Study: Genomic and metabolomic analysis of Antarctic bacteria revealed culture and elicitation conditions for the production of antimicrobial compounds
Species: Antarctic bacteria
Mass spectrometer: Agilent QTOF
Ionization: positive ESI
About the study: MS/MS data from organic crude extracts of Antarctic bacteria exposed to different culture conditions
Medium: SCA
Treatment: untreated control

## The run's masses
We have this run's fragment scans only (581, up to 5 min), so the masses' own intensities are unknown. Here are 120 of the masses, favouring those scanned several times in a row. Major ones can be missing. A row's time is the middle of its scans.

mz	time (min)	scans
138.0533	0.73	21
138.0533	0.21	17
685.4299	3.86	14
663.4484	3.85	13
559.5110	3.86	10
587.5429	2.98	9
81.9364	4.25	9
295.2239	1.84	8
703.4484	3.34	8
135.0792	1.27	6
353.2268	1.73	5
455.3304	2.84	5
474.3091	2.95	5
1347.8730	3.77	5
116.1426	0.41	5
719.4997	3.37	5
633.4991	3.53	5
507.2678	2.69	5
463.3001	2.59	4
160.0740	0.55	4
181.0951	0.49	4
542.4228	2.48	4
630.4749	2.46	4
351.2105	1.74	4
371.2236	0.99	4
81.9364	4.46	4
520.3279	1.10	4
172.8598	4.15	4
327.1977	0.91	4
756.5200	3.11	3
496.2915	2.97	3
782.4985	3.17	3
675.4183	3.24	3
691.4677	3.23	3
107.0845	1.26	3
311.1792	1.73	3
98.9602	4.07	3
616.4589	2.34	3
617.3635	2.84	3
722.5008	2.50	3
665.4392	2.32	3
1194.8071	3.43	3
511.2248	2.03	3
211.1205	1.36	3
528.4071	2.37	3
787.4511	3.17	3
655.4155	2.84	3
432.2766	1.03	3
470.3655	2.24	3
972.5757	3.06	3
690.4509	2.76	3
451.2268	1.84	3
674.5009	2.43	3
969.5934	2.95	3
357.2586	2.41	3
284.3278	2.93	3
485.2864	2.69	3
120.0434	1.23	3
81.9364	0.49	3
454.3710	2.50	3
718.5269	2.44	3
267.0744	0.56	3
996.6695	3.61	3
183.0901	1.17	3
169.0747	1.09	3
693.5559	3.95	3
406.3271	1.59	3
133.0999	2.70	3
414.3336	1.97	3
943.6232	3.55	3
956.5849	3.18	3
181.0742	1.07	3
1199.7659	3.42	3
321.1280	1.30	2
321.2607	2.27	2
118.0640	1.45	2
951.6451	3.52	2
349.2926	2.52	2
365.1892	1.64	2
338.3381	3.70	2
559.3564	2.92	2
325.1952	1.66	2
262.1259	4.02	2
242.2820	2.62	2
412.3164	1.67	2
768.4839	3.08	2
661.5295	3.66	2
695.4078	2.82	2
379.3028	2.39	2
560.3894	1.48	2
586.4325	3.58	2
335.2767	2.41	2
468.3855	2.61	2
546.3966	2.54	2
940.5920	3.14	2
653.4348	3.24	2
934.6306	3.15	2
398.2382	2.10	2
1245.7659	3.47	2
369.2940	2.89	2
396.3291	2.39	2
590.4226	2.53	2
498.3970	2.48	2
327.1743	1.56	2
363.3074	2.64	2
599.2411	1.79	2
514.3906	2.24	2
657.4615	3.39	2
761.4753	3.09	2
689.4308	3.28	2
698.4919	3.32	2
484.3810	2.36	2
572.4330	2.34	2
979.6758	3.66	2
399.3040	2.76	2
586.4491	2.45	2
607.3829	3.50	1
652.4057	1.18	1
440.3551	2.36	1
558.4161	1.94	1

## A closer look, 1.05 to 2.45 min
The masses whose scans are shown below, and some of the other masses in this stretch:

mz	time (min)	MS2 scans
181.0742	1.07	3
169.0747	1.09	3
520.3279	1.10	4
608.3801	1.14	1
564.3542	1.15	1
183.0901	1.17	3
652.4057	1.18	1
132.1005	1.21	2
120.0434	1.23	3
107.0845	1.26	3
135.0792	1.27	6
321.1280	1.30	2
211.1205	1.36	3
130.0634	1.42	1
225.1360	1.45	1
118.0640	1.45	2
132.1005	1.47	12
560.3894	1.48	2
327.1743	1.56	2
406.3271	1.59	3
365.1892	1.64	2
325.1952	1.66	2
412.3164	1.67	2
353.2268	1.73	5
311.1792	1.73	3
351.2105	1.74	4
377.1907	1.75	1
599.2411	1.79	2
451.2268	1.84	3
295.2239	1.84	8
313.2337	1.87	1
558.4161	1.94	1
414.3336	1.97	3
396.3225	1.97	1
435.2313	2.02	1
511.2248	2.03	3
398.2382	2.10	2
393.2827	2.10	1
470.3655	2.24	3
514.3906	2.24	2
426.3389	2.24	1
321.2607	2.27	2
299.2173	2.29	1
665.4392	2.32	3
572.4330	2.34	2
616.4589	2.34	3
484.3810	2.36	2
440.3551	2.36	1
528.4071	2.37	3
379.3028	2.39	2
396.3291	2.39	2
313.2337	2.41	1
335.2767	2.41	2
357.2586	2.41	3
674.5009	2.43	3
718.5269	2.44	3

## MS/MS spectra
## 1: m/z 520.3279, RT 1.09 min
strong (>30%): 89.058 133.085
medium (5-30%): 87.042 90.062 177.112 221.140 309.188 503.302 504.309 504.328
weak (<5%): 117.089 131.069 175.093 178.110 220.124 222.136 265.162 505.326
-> [M+NH4]+ of C22H46O12. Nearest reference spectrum undecaethylene glycol, OCCOCCOCCOCCOCCOCCOCCOCCOCCOCCOCCO; the fit is partial, so an isomer is as likely.
Peak assignments: 87.042 = C4H7O2+; 89.058 = C4H9O2+; 131.069 = C6H11O3+; 133.085 = C6H13O3+; 177.112 = C8H17O4+; 503.302 = C22H47O12+ loss of NH3

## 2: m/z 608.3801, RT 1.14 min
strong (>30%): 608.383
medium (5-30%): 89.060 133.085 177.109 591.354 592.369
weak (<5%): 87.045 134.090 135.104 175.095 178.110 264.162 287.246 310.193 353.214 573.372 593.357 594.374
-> Formula C26H54O14, ion [M+NH4]+. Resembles HO-PEG13-OH (OCCOCCOCCOCCOCCOCCOCCOCCOCCOCCOCCOCCOCCO) but not peak for peak; possibly an isomer.
Peak assignments: 87.045 = C4H7O2+; 89.060 = C4H9O2+; 133.085 = C6H13O3+; 591.354 = C26H55O14+ loss of NH3; 608.383 = precursor

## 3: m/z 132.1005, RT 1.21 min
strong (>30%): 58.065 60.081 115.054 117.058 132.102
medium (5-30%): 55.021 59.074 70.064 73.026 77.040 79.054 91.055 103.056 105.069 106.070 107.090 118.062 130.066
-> Composition C6H14NO2+; not identified further. This scan alone may not settle the call. Much of the strong signal is not assigned to this ion.

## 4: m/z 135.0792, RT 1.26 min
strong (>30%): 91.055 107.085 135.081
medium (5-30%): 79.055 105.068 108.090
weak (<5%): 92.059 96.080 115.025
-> C9H11O+; most likely C9H10O as [M+H]+. No structure assigned. Likely class: Benzene and substituted derivatives.
Structure candidates for C9H10O [M+H]+, most likely first: 3,4-Dimethylbenzaldehyde, Cc1ccc(C=O)cc1C, p=0.15; 2,4-Dimethylbenzaldehyde, Cc1ccc(C=O)c(C)c1, p=0.07; 3,5-Dimethylbenzaldehyde, Cc1cc(C)cc(C=O)c1, p=0.04; other, p=0.74
Peak assignments: 79.055 = C6H7+ loss of C3H4O; 91.055 = C7H7+ loss of C2H4O; 107.085 = C8H11+ loss of CO; 135.081 = precursor

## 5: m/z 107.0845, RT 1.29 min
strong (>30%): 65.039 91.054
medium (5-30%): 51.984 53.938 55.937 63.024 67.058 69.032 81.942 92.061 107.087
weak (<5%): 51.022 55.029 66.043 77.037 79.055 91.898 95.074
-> Composition C8H11+; not identified further.
Peak assignments: 51.022 = C4H3+ loss of C4H8; 63.024 = C5H3+ loss of C3H8; 65.039 = C5H5+ loss of C3H6; 91.054 = C7H7+ loss of CH4

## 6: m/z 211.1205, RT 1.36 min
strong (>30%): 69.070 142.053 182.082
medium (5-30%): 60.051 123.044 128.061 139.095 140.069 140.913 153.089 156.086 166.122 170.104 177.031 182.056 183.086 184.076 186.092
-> [M+H]+ of C14H14N2; best candidate, uncertain: 3-Amino-9-ethylcarbazole, CCn1c2ccccc2c2cc(N)ccc21. Much of the strong signal is not assigned to this ion.

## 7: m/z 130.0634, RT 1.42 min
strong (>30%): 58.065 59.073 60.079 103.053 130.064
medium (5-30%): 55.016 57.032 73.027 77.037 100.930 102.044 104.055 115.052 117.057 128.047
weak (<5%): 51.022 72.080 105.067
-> Composition C9H8N+; not identified further. This scan alone may not settle the call.

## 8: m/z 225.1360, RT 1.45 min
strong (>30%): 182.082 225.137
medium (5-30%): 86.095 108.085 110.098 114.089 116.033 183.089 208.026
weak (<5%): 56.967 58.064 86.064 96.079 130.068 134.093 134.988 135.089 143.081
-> C15H17N2+; most likely C15H16N2 as [M+H]+. No structure assigned. This scan alone may not settle the call.
Peak assignments: 58.064 = C3H8N+; 86.095 = C5H12N+; 225.137 = precursor

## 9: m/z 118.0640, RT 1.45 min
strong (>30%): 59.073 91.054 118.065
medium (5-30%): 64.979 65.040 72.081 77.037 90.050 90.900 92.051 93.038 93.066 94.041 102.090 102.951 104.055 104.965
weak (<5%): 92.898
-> Best ion formula, uncertain: C8H8N+.

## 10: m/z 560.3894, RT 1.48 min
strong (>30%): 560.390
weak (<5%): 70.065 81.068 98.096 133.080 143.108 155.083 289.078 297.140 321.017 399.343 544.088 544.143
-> Best ion formula, uncertain: C33H54NO6+. This scan alone may not settle the call.

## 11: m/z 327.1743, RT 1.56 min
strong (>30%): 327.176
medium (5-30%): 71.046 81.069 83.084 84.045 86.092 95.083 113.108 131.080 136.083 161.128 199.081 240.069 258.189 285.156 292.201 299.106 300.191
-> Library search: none. Formula: undetermined. By mass alone: 113.108 C6H13N2+, 84.045 C4H6NO+, 83.084 C6H11+.

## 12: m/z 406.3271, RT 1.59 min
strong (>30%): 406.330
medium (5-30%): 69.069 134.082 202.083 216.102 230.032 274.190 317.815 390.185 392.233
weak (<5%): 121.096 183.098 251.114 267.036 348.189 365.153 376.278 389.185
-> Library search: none. Formula: undetermined. By mass alone: 121.096 C4H13N2O2+, 69.069 C5H9+.

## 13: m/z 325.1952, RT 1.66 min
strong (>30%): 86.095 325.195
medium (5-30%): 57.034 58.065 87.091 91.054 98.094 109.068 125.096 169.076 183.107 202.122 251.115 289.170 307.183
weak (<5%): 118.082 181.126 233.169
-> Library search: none. Formula: undetermined. Losses from the precursor: H2O to 307.183. By mass alone: 91.054 C7H7+, 87.091 C4H11N2+, 86.095 C5H12N+, 58.065 C3H8N+, 57.034 C3H5O+.

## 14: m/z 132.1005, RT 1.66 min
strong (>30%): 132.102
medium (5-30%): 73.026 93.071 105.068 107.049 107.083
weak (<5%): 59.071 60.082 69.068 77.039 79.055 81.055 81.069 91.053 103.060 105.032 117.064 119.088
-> Composition C6H14NO2+; not identified further. This scan alone may not settle the call.

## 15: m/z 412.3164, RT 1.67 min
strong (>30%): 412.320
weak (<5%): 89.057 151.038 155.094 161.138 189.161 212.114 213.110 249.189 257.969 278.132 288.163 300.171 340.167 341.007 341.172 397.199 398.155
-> Best ion formula, uncertain: C27H42NO2+. This scan alone may not settle the call.

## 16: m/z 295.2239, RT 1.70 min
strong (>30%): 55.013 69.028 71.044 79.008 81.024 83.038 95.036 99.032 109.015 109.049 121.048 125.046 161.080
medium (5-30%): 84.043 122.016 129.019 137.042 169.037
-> Best ion formula, uncertain: C18H31O3+. This scan alone may not settle the call. Much of the strong signal is not assigned to this ion.

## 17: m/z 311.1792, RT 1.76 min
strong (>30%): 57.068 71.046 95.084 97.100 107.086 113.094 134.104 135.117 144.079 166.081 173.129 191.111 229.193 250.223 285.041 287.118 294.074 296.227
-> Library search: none. Formula: undetermined. By mass alone: 135.117 C10H15+, 107.086 C8H11+, 97.100 C7H13+.

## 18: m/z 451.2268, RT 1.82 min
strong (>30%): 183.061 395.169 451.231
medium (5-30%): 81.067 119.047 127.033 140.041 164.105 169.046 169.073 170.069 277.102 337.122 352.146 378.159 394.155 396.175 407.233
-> C22H36NaO8+; most likely C22H36O8 as [M+Na]+. No structure assigned. Another ion of the same compound would help confirm this.
Peak assignments: 169.046 = C6H10NaO4+; 183.061 = C7H12NaO4+; 277.102 = C13H18NaO5+; 337.122 = C15H22NaO7+; 395.169 = C18H28NaO8+ loss of C4H8; 451.231 = precursor

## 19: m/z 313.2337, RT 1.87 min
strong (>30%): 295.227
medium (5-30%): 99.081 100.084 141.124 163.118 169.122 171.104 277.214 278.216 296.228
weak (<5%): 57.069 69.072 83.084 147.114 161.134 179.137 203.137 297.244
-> Best ion formula, uncertain: C18H33O4+. Another ion of the same compound would help confirm this.
Peak assignments: 57.069 = C4H9+; 83.084 = C6H11+; 99.081 = C6H11O+; 169.122 = C10H17O2+; 277.214 = C18H29O2+ loss of 2 H2O; 295.227 = C18H31O3+ loss of H2O

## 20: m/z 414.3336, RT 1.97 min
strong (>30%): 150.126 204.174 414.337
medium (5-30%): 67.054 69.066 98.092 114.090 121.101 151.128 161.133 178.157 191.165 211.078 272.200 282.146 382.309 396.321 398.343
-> C27H44NO2+; most likely C27H43NO2 as [M+H]+. No structure assigned.
Structure candidates for C27H43NO2 [M+H]+, most likely first: CC1CCC2C(C)C3C(CC4C5CC=C6CC(O)CCC6(C)C5CCC43C)[N+]2([O-])C1 (in silico), p=0.10; Rubijervine, CC1CCC2C(C)C3C(CC4C5CC=C6CC(O)CCC6(C)C5CC(O)C43C)N2C1, p=0.06; other, p=0.84
Peak assignments: 67.054 = C5H7+; 114.090 = C6H12NO+; 121.101 = C9H13+; 150.126 = C10H16N+; 161.133 = C12H17+; 204.174 = C14H22N+; 272.200 = C18H26NO+; 382.309 = C26H40NO+ loss of CH4O; 396.321 = C27H42NO+ loss of H2O; 414.337 = precursor

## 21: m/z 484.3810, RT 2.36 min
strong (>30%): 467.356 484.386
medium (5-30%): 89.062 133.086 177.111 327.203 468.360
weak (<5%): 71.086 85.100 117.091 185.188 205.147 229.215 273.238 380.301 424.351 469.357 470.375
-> Tentatively CCCCCCCCCCOCCOCCOCCOCCOCCOCCOCCO or a related isomer (C24H50O8, [M+NH4]+).
Peak assignments: 71.086 = C5H11+; 85.100 = C6H13+; 117.091 = C6H13O2+; 133.086 = C6H13O3+; 177.111 = C8H17O4+; 185.188 = C12H25O+; 229.215 = C14H29O2+; 327.203 = C14H31O8+; 467.356 = C24H51O8+ loss of NH3; 484.386 = precursor

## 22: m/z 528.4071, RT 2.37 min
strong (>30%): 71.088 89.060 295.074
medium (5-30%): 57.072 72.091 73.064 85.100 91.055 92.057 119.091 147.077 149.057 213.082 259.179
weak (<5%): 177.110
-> Tentatively CCCCCCCCCCOCCOCCOCCOCCOCCOCCOCCOCCO or a related isomer (C26H54O9, [M+NH4]+).
Peak assignments: 73.064 = C4H9O+; 85.100 = C6H13+; 89.060 = C4H9O2+; 91.055 = C7H7+; 177.110 = C8H17O4+

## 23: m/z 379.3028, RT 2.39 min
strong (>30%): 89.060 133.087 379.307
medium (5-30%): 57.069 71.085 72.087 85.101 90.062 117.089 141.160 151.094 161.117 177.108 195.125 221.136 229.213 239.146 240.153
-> Composition C20H43O6+; not identified further.
Peak assignments: 57.069 = C4H9+; 71.085 = C5H11+; 85.101 = C6H13+; 89.060 = C4H9O2+; 117.089 = C6H13O2+; 133.087 = C6H13O3+; 151.094 = C6H15O4+; 161.117 = C8H17O3+; 221.136 = C10H21O5+; 239.146 = C10H23O6+; 379.307 = precursor

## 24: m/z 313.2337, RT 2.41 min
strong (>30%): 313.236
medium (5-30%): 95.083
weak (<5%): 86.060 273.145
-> C16H34NaO4+; most likely C16H34O4 as [M+Na]+. No structure assigned. Another ion of the same compound would help confirm this.

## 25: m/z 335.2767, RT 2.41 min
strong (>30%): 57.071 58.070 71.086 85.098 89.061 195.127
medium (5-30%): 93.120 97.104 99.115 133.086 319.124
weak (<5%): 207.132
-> Tentatively 2-[2-[2-(2-decoxyethoxy)ethoxy]ethoxy]ethanol, CCCCCCCCCCOCCOCCOCCOCCO or a related isomer (C18H38O5, [M+H]+).
Peak assignments: 57.071 = C4H9+; 71.086 = C5H11+; 99.115 = C7H15+

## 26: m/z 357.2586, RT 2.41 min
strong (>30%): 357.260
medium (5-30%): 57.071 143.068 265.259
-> Appears at about the same time as scan 25, and the two masses fit one molecule, C18H38O5, as [M+H]+ there and [M+Na]+ here. Without that clue: C20H37O5+; most likely C20H36O5 as [M+H]+. No structure assigned. This scan alone may not settle the call.
Peak assignments: 57.071 = C4H9+; 143.068 = C7H11O3+; 357.260 = precursor

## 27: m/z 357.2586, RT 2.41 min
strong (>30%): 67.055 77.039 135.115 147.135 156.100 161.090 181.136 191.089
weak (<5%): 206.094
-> Elutes with scan 25, and the two masses fit one molecule, C18H38O5, as [M+H]+ there and [M+Na]+ here. Without that clue: Best ion formula, uncertain: C20H37O5+. This scan alone may not settle the call.
Peak assignments: 67.055 = C5H7+; 77.039 = C6H5+; 135.115 = C10H15+; 191.089 = C8H15O5+

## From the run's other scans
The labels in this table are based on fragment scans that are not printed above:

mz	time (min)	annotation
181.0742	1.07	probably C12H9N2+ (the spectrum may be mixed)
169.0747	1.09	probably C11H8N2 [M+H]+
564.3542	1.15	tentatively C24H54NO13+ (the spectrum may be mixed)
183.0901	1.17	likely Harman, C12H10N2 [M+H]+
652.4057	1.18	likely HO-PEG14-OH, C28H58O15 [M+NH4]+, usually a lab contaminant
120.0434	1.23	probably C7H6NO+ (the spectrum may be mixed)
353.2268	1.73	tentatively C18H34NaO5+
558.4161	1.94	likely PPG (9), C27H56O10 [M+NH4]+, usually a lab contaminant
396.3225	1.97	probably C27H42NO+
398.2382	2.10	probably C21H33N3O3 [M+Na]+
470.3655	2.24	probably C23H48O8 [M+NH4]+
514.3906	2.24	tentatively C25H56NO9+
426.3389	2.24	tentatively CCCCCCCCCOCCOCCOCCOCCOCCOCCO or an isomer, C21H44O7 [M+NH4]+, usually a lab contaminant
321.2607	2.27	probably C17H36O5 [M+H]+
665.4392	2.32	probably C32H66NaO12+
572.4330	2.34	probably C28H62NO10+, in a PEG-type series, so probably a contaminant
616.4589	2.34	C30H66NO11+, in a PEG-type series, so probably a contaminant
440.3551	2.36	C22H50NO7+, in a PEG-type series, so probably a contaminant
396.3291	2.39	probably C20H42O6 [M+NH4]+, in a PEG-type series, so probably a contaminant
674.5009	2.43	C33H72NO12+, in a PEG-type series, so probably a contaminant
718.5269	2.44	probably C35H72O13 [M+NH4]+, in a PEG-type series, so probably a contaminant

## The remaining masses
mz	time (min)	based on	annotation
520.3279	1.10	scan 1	tentatively undecaethylene glycol or an isomer, C22H46O12 [M+NH4]+, usually a lab contaminant
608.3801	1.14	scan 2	tentatively HO-PEG13-OH or an isomer, C26H54O14 [M+NH4]+, usually a lab contaminant
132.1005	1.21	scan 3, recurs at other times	probably C6H14NO2+ (the spectrum may be mixed) (perhaps background, or a peak's tail)
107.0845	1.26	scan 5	C8H11+
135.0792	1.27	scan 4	probably C9H10O [M+H]+
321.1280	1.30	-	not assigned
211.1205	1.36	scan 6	tentatively 3-Amino-9-ethylcarbazole, C14H14N2 [M+H]+ (the spectrum may be mixed), usually a lab contaminant
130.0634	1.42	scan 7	probably C9H8N+
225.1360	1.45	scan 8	probably C15H16N2 [M+H]+
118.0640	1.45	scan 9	tentatively C8H8N+
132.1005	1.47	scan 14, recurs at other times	probably C6H14NO2+ (perhaps background, or a peak's tail)
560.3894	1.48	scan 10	tentatively C33H54NO6+
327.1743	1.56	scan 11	not assigned
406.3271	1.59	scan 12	not assigned
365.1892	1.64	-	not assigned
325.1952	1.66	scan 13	not assigned
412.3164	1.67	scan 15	tentatively C27H42NO2+
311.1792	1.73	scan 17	not assigned
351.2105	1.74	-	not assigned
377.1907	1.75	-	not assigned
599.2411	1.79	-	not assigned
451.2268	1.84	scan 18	probably C22H36O8 [M+Na]+
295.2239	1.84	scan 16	tentatively C18H31O3+ (the spectrum may be mixed)
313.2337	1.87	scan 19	tentatively C18H33O4+
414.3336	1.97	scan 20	probably C27H43NO2 [M+H]+
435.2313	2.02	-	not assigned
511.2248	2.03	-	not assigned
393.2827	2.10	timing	probably [M+NH4]+ of the molecule that gives 398.2382 (C21H33N3O3)
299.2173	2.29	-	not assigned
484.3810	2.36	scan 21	tentatively CCCCCCCCCCOCCOCCOCCOCCOCCOCCOCCO or an isomer, C24H50O8 [M+NH4]+, usually a lab contaminant
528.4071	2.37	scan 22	tentatively CCCCCCCCCCOCCOCCOCCOCCOCCOCCOCCOCCO or an isomer, C26H54O9 [M+NH4]+, usually a lab contaminant
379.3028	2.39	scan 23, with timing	probably [M+H]+ of the molecule that gives 396.3291 (C20H42O6), in a PEG-type series, so probably a contaminant
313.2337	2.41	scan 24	probably C16H34O4 [M+Na]+
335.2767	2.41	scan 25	tentatively 2-[2-[2-(2-decoxyethoxy)ethoxy]ethoxy]ethanol or an isomer, C18H38O5 [M+H]+, usually a lab contaminant
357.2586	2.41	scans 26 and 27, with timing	probably C20H36O5 [M+H]+, though it may just be [M+Na]+ of the molecule that gives 335.2767 (C18H38O5), usually a lab contaminant

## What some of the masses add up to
- At 2.10 min, 2 masses probably come from one molecule, C21H33N3O3: 398.2382 [M+Na]+ and 393.2827 [M+NH4]+.
- At 2.39 min, 2 masses probably come from one molecule, C20H42O6, in a PEG-type series, so probably a contaminant: 396.3291 [M+NH4]+ and 379.3028 [M+H]+.